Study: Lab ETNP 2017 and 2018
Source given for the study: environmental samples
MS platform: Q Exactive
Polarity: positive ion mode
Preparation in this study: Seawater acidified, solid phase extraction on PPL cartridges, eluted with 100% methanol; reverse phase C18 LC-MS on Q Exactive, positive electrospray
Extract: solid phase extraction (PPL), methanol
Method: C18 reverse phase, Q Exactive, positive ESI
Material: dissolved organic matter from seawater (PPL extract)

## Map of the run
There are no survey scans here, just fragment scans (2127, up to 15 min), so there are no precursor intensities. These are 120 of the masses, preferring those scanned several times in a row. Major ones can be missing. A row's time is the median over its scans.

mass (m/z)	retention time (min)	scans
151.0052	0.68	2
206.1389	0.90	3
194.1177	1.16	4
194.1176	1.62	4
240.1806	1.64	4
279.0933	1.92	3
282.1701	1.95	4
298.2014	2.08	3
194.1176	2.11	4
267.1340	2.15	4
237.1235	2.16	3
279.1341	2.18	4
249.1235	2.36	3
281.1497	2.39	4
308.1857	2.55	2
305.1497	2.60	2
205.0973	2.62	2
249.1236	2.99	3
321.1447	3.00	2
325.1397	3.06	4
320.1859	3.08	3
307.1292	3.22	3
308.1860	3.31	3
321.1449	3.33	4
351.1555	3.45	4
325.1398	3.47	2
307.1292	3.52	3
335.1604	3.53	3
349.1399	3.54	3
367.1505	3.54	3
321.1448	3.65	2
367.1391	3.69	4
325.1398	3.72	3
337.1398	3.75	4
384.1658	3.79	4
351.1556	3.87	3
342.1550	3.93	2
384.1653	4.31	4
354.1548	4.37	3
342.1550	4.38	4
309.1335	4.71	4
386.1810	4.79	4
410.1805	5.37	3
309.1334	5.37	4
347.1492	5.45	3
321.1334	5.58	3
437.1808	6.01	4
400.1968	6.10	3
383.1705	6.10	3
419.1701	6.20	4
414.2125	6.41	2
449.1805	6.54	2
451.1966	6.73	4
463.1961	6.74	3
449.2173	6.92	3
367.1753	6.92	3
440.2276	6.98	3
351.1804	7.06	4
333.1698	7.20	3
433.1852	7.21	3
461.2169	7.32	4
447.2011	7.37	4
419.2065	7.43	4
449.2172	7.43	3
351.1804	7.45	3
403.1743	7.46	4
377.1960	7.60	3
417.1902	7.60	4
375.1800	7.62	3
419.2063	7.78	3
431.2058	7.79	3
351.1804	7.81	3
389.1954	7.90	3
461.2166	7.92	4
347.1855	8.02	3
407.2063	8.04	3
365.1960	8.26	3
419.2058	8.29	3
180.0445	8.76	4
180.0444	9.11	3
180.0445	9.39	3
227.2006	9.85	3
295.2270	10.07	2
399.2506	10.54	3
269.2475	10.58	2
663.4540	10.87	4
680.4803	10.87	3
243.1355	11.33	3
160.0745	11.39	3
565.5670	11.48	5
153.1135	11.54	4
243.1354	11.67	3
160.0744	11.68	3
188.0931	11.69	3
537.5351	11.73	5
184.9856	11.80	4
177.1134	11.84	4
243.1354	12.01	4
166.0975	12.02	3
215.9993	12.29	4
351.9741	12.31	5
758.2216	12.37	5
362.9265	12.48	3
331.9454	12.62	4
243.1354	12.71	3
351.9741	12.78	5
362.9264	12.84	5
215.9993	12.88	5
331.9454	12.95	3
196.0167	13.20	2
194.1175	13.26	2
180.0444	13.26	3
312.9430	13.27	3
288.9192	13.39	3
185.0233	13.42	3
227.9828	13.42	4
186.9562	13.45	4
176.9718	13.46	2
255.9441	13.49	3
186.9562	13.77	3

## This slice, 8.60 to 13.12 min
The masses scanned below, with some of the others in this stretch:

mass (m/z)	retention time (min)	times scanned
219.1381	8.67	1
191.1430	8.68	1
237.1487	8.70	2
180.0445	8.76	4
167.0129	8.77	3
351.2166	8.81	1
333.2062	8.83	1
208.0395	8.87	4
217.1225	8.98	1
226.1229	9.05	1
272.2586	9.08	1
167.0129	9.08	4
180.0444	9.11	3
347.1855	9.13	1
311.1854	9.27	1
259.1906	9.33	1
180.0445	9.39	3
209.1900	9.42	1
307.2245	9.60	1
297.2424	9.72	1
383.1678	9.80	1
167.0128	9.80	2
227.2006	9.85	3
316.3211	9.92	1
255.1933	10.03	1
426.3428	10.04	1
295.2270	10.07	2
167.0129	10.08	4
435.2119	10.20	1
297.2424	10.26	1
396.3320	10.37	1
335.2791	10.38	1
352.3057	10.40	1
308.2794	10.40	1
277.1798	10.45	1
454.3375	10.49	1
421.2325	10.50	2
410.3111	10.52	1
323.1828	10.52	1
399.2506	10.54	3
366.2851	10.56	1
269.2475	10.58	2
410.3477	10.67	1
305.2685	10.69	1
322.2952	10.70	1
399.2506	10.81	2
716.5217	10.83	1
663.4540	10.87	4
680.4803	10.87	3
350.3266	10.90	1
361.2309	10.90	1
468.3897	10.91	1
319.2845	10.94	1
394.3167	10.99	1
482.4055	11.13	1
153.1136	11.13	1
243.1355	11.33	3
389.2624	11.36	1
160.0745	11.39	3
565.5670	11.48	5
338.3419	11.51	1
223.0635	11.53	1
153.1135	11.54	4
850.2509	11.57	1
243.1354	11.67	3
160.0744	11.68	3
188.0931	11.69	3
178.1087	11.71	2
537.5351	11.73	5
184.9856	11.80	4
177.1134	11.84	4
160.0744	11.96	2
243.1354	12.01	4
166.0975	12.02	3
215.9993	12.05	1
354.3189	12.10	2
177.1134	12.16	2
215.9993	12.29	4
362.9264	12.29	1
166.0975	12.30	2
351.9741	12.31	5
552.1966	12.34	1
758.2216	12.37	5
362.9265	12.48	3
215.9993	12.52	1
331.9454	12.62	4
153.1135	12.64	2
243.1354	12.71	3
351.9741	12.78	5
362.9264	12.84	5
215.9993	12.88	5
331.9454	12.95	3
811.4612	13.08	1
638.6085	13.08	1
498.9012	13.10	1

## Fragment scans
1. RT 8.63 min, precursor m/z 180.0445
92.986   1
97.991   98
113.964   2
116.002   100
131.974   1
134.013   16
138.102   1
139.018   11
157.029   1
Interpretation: Reads as calcium adduct ion (CaC6H10N3O+). Estimated probability 0.90.

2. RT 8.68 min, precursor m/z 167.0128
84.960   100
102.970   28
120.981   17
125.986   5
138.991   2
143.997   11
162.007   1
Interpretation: Reads as inorganic or metal-containing ion. Estimated probability 0.80.

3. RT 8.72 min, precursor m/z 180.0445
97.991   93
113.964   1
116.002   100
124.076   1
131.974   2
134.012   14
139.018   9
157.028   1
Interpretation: Reads as calcium adduct ion (CaC6H10N3O+). Estimated probability 0.90.

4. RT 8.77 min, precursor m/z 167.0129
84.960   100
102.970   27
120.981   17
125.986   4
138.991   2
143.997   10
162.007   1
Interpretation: Reads as inorganic or metal-containing ion. Estimated probability 0.80.

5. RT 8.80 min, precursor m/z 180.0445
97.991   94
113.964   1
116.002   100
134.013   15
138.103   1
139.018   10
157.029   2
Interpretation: Reads as calcium adduct ion (CaC6H10N3O+). Estimated probability 0.90.

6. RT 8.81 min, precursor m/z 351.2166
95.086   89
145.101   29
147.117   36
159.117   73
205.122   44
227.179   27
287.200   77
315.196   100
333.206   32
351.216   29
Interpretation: Ion C20H31O5+, likely [M+H]+ of C20H30O5; structure open. Estimated probability 0.95.
Peaks: m/z 351.216 C20H31O5+ precursor; m/z 333.206 C20H29O4+ (loss of H2O); m/z 315.196 C20H27O3+ (loss of 2 H2O); m/z 287.200 C19H27O2+ (loss of CH2O2 + H2O); m/z 227.179 C17H23+ (loss of C3H8O5); m/z 205.122 C13H17O2+ (loss of C7H14O3); m/z 159.117 C12H15+ (loss of C8H16O5); m/z 147.117 C11H15+; m/z 145.101 C11H13+; m/z 95.086 C7H11+

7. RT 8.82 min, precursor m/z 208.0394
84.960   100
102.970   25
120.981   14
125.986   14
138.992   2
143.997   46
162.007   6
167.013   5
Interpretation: Reads as calcium adduct ion (CaC7H10N3O2+). Estimated probability 0.80.

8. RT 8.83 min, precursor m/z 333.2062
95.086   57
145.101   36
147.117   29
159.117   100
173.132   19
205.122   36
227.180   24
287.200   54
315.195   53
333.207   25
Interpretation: Elutes with scan 6, and together they fit one molecule, C20H30O5, as [M+H]+ there and [M+H-H2O]+ here. The ion is then C20H29O4+.
Peaks: m/z 333.207 C20H29O4+ precursor; m/z 315.195 C20H27O3+ (loss of H2O); m/z 287.200 C19H27O2+ (loss of CH2O2); m/z 173.132 C13H17+ (loss of C7H12O4); m/z 159.117 C12H15+ (loss of C8H14O4); m/z 147.117 C11H15+ (loss of C9H14O4); m/z 145.101 C11H13+ (loss of C9H16O4); m/z 95.086 C7H11+

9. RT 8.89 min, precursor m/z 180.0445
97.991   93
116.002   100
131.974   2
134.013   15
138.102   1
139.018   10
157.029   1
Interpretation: Reads as calcium adduct ion (CaC6H10N3O+). Estimated probability 0.90.

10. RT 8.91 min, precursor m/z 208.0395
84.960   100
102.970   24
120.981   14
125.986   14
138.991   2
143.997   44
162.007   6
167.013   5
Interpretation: Reads as calcium adduct ion (CaC7H10N3O2+). Estimated probability 0.80.

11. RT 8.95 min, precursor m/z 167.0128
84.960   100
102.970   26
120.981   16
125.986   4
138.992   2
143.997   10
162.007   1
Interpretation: Reads as inorganic or metal-containing ion. Estimated probability 0.80.

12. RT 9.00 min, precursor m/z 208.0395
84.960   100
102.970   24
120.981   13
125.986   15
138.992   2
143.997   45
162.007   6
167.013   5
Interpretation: Reads as calcium adduct ion (CaC7H10N3O2+). Estimated probability 0.80.

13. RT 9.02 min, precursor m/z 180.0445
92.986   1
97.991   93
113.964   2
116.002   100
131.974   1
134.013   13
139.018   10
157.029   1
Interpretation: Reads as calcium adduct ion (CaC6H10N3O+). Estimated probability 0.90.

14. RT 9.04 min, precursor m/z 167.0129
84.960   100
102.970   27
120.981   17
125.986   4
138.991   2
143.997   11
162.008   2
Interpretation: Reads as inorganic or metal-containing ion. Estimated probability 0.80.

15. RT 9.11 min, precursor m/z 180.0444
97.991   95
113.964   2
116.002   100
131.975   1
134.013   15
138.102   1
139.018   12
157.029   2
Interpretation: Reads as calcium adduct ion (CaC6H10N3O+). Estimated probability 0.90.

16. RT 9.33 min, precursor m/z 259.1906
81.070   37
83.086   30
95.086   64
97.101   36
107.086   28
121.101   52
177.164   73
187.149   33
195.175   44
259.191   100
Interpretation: Likely Tetradecanedioic acid, O=C(O)CCCCCCCCCCCCC(=O)O or a close isomer (C14H26O4, [M+H]+). Estimated probability 0.70. Class: Fatty Acyls.
Peaks: m/z 259.191 C14H27O4+ precursor; m/z 195.175 C13H23O+ (loss of CH2O2 + H2O); m/z 187.149 C14H19+; m/z 177.164 C13H21+; m/z 121.101 C9H13+; m/z 107.086 C8H11+; m/z 97.101 C7H13+ (loss of C7H14O4); m/z 95.086 C7H11+ (loss of C7H16O4); m/z 83.086 C6H11+ (loss of C8H16O4); m/z 81.070 C6H9+ (loss of C8H18O4)

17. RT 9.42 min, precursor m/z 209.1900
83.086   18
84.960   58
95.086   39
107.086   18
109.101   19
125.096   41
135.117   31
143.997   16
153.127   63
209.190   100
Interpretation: Composition C14H25O+; not identified further. Estimated probability 0.97.
Peaks: m/z 209.190 C14H25O+ precursor; m/z 153.127 C10H17O+ (loss of C4H8); m/z 135.117 C10H15+ (loss of C4H10O); m/z 125.096 C8H13O+ (loss of C6H12); m/z 109.101 C8H13+ (loss of C6H12O); m/z 107.086 C8H11+ (loss of C6H14O); m/z 95.086 C7H11+ (loss of C7H14O); m/z 83.086 C6H11+ (loss of C8H14O)

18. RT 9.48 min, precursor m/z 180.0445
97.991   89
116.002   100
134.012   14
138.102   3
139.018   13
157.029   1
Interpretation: Reads as calcium adduct ion (CaC6H10N3O+). Estimated probability 0.90.

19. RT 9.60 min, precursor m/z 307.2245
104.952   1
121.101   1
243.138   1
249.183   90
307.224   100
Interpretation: Tentative composition C17H32NaO3+. Estimated probability 0.90.
Peaks: m/z 307.224 C17H32NaO3+ precursor; m/z 249.183 C14H26NaO2+ (loss of C3H6O)

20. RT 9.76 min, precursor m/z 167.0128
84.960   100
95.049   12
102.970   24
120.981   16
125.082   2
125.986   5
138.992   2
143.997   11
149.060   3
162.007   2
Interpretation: Reads as inorganic or metal-containing ion. Estimated probability 0.80.

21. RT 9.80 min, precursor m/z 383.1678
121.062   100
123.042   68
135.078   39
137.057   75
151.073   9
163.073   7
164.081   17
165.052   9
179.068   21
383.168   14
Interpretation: Tentative composition C17H28NaO8+. This scan alone may not settle the call. Estimated probability 0.71.
Peaks: m/z 383.168 C17H28NaO8+ precursor; m/z 179.068 C8H12NaO3+; m/z 165.052 C7H10NaO3+; m/z 163.073 C8H12NaO2+; m/z 151.073 C7H12NaO2+; m/z 137.057 C6H10NaO2+; m/z 135.078 C7H12NaO+; m/z 123.042 C5H8NaO2+; m/z 121.062 C6H10NaO+

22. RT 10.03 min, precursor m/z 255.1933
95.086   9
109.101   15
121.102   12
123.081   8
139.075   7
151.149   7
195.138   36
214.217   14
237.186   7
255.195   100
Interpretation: Composition C13H28NaO3+; not identified further. Another ion of the same compound would help confirm this.

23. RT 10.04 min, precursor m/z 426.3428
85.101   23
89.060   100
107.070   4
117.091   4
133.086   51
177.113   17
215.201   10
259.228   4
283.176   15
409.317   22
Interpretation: [M+NH4]+ of C21H44O7; best candidate, uncertain: CCCCCCCCCOCCOCCOCCOCCOCCOCCO. Estimated probability 0.66. Class: Organooxygen compounds.
Structure candidates for C21H44O7 [M+NH4]+, most likely first: CCCCCCCCCOCCOCCOCCOCCOCCOCCO (66%); not listed (34%)
Peaks: m/z 409.317 C21H45O7+ (loss of NH3); m/z 283.176 C12H27O7+ (loss of C9H21N); m/z 215.201 C13H27O2+; m/z 177.113 C8H17O4+; m/z 133.086 C6H13O3+; m/z 89.060 C4H9O2+; m/z 85.101 C6H13+

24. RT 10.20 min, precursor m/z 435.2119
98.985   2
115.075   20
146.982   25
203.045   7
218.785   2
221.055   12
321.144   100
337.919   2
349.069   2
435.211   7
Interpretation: Ion C18H37NaO8P+, likely [M+Na]+ of C18H37O8P; structure open. Estimated probability 0.98.
Structure candidates for C18H37O8P [M+Na]+, most likely first: bis(2-butoxyethyl) 2-(4-oxobutoxy)ethyl phosphate, CCCCOCCOP(=O)(OCCOCCCC)OCCOCCCC=O (11%); CCCCOCCOP(=O)(OCCOCCCC)OCCOC(=O)CCC (in silico) (8%); CCCCOCCOP(=O)(OCCOCCCC)OCCOC(=O)C(C)C (in silico) (3%); not listed (78%)
Peaks: m/z 435.211 C18H37NaO8P+ precursor; m/z 321.144 C12H27NaO6P+ (loss of C6H10O2); m/z 221.055 C6H15NaO5P+; m/z 203.045 C6H13NaO4P+; m/z 146.982 C2H5NaO4P+; m/z 115.075 C6H11O2+

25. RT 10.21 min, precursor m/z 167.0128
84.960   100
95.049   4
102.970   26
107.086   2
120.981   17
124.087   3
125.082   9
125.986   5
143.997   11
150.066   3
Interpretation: Reads as inorganic or metal-containing ion. Estimated probability 0.80.

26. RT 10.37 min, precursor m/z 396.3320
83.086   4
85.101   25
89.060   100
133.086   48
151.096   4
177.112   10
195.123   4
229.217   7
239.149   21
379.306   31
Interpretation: Tentatively 2-[2-[2-[2-(2-decoxyethoxy)ethoxy]ethoxy]ethoxy]ethanol, CCCCCCCCCCOCCOCCOCCOCCOCCO or a related isomer (C20H42O6, [M+NH4]+). Estimated probability 0.51.
Peaks: m/z 379.306 C20H43O6+ (loss of NH3); m/z 239.149 C10H23O6+ (loss of C10H23N); m/z 177.112 C8H17O4+; m/z 151.096 C6H15O4+; m/z 133.086 C6H13O3+; m/z 89.060 C4H9O2+; m/z 85.101 C6H13+

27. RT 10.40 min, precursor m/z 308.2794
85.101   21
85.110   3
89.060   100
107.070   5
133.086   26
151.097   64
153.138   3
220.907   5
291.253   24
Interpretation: Tentatively 2-[2-(2-decoxyethoxy)ethoxy]ethanol, CCCCCCCCCCOCCOCCOCCO or a related isomer (C16H34O4, [M+NH4]+). Estimated probability 0.56. Class: Organooxygen compounds.
Peaks: m/z 291.253 C16H35O4+ (loss of NH3); m/z 151.097 C6H15O4+ (loss of C10H23N); m/z 107.070 C4H11O3+; m/z 85.101 C6H13+

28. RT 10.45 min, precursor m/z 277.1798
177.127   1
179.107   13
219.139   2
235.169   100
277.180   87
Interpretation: Ion C17H25O3+, likely [M+H]+ of C17H24O3; structure open. Estimated probability 0.74.
Structure candidates for C17H24O3 [M+H]+, most likely first: (3,6-ditert-butyl-2-formylphenyl) acetate, CC(=O)Oc1c(C(C)(C)C)ccc(C(C)(C)C)c1C=O (9%); (2,6-ditert-butyl-4-formylphenyl) acetate, CC(=O)Oc1c(C(C)(C)C)cc(C=O)cc1C(C)(C)C (4%); CC(=O)OC=C1C=C(C(C)(C)C)C(=O)C(C(C)(C)C)=C1 (3%); not listed (84%)
Peaks: m/z 277.180 C17H25O3+ precursor; m/z 235.169 C15H23O2+ (loss of C2H2O); m/z 179.107 C11H15O2+ (loss of C6H10O)

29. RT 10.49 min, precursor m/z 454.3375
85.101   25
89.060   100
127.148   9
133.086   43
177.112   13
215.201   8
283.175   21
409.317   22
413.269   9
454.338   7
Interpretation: Ion C22H48NO8+, likely [M+NH4]+ of C22H44O8; structure open. Estimated probability 0.94.
Structure candidates for C22H44O8 [M+NH4]+, most likely first: CCCCCCCCCOCCOCCOCCOCCOCCOCCOC=O (in silico) (14%); not listed (86%)
Peaks: m/z 454.338 C22H48NO8+ precursor; m/z 409.317 C21H45O7+ (loss of CH3NO); m/z 283.175 C12H27O7+ (loss of C10H21NO); m/z 215.201 C13H27O2+; m/z 177.112 C8H17O4+; m/z 133.086 C6H13O3+; m/z 127.148 C9H19+; m/z 89.060 C4H9O2+; m/z 85.101 C6H13+

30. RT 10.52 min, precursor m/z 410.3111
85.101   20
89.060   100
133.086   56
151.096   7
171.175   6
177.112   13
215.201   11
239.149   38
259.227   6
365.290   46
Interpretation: Ion C20H44NO7+, likely [M+NH4]+ of C20H40O7; structure open. Estimated probability 0.91. Class: Carboxylic acids and derivatives.
Structure candidates for C20H40O7 [M+NH4]+, most likely first: CCCCCCCCCOCCOCCOCCOCCOCCOC=O (in silico) (14%); not listed (86%)
Peaks: m/z 365.290 C19H41O6+ (loss of CH3NO); m/z 259.227 C15H31O3+ (loss of C5H13NO4); m/z 239.149 C10H23O6+ (loss of C10H21NO); m/z 215.201 C13H27O2+ (loss of C7H17NO5); m/z 177.112 C8H17O4+; m/z 171.175 C11H23O+; m/z 151.096 C6H15O4+; m/z 133.086 C6H13O3+; m/z 89.060 C4H9O2+; m/z 85.101 C6H13+

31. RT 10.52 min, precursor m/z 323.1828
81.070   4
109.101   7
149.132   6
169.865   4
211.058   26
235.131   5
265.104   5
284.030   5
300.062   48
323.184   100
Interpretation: Tentative composition C16H28NaO5+. Another ion of the same compound would help confirm this.

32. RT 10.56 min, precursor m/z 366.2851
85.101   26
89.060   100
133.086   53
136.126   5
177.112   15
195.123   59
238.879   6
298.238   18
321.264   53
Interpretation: Ion C18H40NO6+, likely [M+NH4]+ of C18H36O6; structure open. Estimated probability 0.96. Class: Carboxylic acids and derivatives.
Peaks: m/z 321.264 C17H37O5+ (loss of CH3NO); m/z 298.238 C17H32NO3+; m/z 195.123 C8H19O5+ (loss of C10H21NO); m/z 177.112 C8H17O4+ (loss of C10H23NO2); m/z 133.086 C6H13O3+; m/z 89.060 C4H9O2+; m/z 85.101 C6H13+

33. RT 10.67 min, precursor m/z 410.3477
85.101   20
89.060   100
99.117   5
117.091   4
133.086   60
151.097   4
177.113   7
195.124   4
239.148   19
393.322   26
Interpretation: Tentatively 2-[2-[2-[2-(2-undecoxyethoxy)ethoxy]ethoxy]ethoxy]ethanol, CCCCCCCCCCCOCCOCCOCCOCCOCCO or a related isomer (C21H44O6, [M+NH4]+). Estimated probability 0.66.
Peaks: m/z 393.322 C21H45O6+ (loss of NH3); m/z 239.148 C10H23O6+ (loss of C11H25N); m/z 99.117 C7H15+; m/z 85.101 C6H13+

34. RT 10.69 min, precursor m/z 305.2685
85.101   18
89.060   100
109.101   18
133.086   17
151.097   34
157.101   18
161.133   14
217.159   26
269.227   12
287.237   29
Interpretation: Tentatively 2-[2-(2-undecoxyethoxy)ethoxy]ethanol, CCCCCCCCCCCOCCOCCOCCO or a related isomer (C17H36O4, [M+H]+). Estimated probability 0.57. Class: Organooxygen compounds.
Peaks: m/z 161.133 C12H17+; m/z 151.097 C6H15O4+ (loss of C11H22); m/z 109.101 C8H13+; m/z 85.101 C6H13+

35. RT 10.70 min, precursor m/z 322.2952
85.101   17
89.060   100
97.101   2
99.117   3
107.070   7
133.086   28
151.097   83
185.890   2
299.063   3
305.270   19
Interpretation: Comes out with scan 34, and the two masses fit one molecule, C17H36O4, as [M+H]+ there and [M+NH4]+ here. Tentatively 2-[2-(2-undecoxyethoxy)ethoxy]ethanol, CCCCCCCCCCCOCCOCCOCCO or a related isomer (C17H36O4, [M+NH4]+). Estimated probability 0.69.
Peaks: m/z 305.270 C17H37O4+ (loss of NH3); m/z 151.097 C6H15O4+ (loss of C11H25N); m/z 107.070 C4H11O3+; m/z 85.101 C6H13+

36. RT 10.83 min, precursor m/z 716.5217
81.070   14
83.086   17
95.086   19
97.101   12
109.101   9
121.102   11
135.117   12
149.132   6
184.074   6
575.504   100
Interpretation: Composition C39H75NO8P+; not identified further. Estimated probability 1.00. Class: Glycerophospholipids.
Peaks: m/z 575.504 C37H67O4+ (loss of C2H8NO4P); m/z 184.074 C5H15NO4P+; m/z 149.132 C11H17+; m/z 135.117 C10H15+; m/z 121.102 C9H13+; m/z 109.101 C8H13+; m/z 97.101 C7H13+; m/z 95.086 C7H11+; m/z 83.086 C6H11+; m/z 81.070 C6H9+

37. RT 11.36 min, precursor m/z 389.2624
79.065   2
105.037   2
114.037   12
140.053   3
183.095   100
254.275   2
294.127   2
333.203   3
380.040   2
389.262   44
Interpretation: Formula C23H36N2OS ([M+H]+), rings plus double bonds: 7. No structure assigned.
Peaks: m/z 389.262 C23H37N2OS+ precursor; m/z 183.095 C9H15N2S+; m/z 114.037 C5H8NS+

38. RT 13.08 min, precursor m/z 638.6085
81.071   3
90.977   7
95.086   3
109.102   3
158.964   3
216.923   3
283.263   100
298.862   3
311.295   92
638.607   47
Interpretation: Composition C40H80NO4+; not identified further. Estimated probability 0.95.
Peaks: m/z 638.607 C40H80NO4+ precursor; m/z 311.295 C20H39O2+; m/z 283.263 C18H35O2+

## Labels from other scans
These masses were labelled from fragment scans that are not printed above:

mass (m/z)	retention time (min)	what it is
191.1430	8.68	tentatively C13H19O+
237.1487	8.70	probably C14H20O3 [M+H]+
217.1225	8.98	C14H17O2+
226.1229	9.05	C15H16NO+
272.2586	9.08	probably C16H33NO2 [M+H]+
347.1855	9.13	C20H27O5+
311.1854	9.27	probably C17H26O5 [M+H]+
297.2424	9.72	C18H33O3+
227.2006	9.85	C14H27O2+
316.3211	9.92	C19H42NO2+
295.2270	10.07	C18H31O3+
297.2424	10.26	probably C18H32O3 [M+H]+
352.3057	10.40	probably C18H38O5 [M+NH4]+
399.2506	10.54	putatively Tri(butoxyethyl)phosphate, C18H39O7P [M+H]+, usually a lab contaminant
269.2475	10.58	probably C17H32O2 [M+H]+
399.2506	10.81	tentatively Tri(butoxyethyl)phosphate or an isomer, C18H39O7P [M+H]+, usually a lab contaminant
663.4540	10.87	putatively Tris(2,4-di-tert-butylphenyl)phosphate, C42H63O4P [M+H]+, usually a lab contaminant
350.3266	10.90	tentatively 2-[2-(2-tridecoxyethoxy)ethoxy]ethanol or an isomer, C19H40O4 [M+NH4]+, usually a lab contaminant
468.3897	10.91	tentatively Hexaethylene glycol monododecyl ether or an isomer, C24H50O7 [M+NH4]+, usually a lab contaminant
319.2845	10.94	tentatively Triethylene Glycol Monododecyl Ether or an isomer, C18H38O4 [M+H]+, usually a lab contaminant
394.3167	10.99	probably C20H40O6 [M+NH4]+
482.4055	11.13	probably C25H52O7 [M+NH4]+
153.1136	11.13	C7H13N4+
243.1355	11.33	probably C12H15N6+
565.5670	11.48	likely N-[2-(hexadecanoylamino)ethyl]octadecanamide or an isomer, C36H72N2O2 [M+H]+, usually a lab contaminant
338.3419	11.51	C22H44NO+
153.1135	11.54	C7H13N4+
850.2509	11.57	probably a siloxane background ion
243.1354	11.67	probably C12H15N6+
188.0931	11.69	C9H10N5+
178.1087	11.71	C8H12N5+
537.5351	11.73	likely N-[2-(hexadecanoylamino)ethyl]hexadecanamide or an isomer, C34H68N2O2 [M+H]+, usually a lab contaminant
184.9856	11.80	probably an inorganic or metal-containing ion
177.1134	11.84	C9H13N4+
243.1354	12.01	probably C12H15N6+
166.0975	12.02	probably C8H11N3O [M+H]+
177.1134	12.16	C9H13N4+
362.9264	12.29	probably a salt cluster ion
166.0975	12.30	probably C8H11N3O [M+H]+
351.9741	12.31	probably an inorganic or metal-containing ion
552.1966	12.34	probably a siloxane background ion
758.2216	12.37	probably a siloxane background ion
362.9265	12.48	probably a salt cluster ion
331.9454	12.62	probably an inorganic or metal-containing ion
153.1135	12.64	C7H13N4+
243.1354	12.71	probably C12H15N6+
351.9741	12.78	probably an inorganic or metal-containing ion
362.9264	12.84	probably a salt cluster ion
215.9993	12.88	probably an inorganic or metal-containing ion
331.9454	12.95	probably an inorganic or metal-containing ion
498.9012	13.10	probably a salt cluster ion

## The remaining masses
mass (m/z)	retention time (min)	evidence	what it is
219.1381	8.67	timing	probably [M+H-H2O]+ of the molecule that gives 237.1487 (C14H20O3)
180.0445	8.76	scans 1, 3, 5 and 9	probably a calcium adduct ion
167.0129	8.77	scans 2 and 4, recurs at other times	probably an inorganic or metal-containing ion (perhaps background, or a peak's tail)
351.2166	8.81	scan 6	probably C20H30O5 [M+H]+
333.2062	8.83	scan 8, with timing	probably [M+H-H2O]+ of the molecule that gives 351.2166 (C20H30O5)
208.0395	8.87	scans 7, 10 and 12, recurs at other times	probably a calcium adduct ion (perhaps background, or a peak's tail)
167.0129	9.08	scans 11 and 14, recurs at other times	probably an inorganic or metal-containing ion (perhaps background, or a peak's tail)
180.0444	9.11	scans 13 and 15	probably a calcium adduct ion
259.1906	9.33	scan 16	likely Tetradecanedioic acid or an isomer, C14H26O4 [M+H]+
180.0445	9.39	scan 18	probably a calcium adduct ion
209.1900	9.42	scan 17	C14H25O+
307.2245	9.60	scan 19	tentatively C17H32NaO3+
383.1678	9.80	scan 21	tentatively C17H28NaO8+
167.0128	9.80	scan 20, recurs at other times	probably an inorganic or metal-containing ion (perhaps background, or a peak's tail)
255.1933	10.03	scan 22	probably C13H28NaO3+
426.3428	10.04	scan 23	tentatively CCCCCCCCCOCCOCCOCCOCCOCCOCCO, C21H44O7 [M+NH4]+, usually a lab contaminant
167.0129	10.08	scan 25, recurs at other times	probably an inorganic or metal-containing ion (perhaps background, or a peak's tail)
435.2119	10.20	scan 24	probably C18H37O8P [M+Na]+
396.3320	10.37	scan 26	tentatively 2-[2-[2-[2-(2-decoxyethoxy)ethoxy]ethoxy]ethoxy]ethanol or an isomer, C20H42O6 [M+NH4]+, usually a lab contaminant
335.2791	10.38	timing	probably [M+H]+ of the molecule that gives 352.3057 (C18H38O5)
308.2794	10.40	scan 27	tentatively 2-[2-(2-decoxyethoxy)ethoxy]ethanol or an isomer, C16H34O4 [M+NH4]+, usually a lab contaminant
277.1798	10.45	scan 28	probably C17H24O3 [M+H]+
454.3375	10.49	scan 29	probably C22H44O8 [M+NH4]+
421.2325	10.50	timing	probably [M+Na]+ of the molecule that gives 399.2506 (putatively Tri(butoxyethyl)phosphate), usually a lab contaminant
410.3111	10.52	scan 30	probably C20H40O7 [M+NH4]+
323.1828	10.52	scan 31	tentatively C16H28NaO5+
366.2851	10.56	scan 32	probably C18H36O6 [M+NH4]+
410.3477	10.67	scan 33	tentatively 2-[2-[2-[2-(2-undecoxyethoxy)ethoxy]ethoxy]ethoxy]ethanol or an isomer, C21H44O6 [M+NH4]+, usually a lab contaminant
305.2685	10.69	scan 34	tentatively 2-[2-(2-undecoxyethoxy)ethoxy]ethanol or an isomer, C17H36O4 [M+H]+, usually a lab contaminant
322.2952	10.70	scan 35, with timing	probably [M+NH4]+ of the molecule that gives 305.2685 (tentatively 2-[2-(2-undecoxyethoxy)ethoxy]ethanol or an isomer), usually a lab contaminant
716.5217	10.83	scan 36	C39H75NO8P+
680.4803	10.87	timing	probably [M+NH4]+ of the molecule that gives 663.4540 (putatively Tris(2,4-di-tert-butylphenyl)phosphate), usually a lab contaminant
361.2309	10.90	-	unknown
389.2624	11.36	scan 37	probably C23H36N2OS [M+H]+
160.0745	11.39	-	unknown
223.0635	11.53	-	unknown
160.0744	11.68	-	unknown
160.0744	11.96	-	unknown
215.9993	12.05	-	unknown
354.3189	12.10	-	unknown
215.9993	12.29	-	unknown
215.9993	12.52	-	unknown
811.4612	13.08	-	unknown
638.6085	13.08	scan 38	C40H80NO4+

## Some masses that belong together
- At 8.70 min, 2 masses probably come from one molecule, C14H20O3: 237.1487 [M+H]+ and 219.1381 [M+H-H2O]+.
- At 8.81 min, 2 masses probably come from one molecule, C20H30O5: 351.2166 [M+H]+ and 333.2062 [M+H-H2O]+.
- At 10.40 min, 2 masses probably come from one molecule, C18H38O5: 352.3057 [M+NH4]+ and 335.2791 [M+H]+.
- At 10.54 min, 2 masses probably come from one molecule, putatively Tri(butoxyethyl)phosphate (C18H39O7P), usually a lab contaminant: 399.2506 [M+H]+ and 421.2325 [M+Na]+.
- At 10.69 min, 2 masses probably come from one molecule, tentatively 2-[2-(2-undecoxyethoxy)ethoxy]ethanol or an isomer (C17H36O4), usually a lab contaminant: 305.2685 [M+H]+ and 322.2952 [M+NH4]+.
- At 10.87 min, 2 masses probably come from one molecule, putatively Tris(2,4-di-tert-butylphenyl)phosphate (C42H63O4P), usually a lab contaminant: 663.4540 [M+H]+ and 680.4803 [M+NH4]+.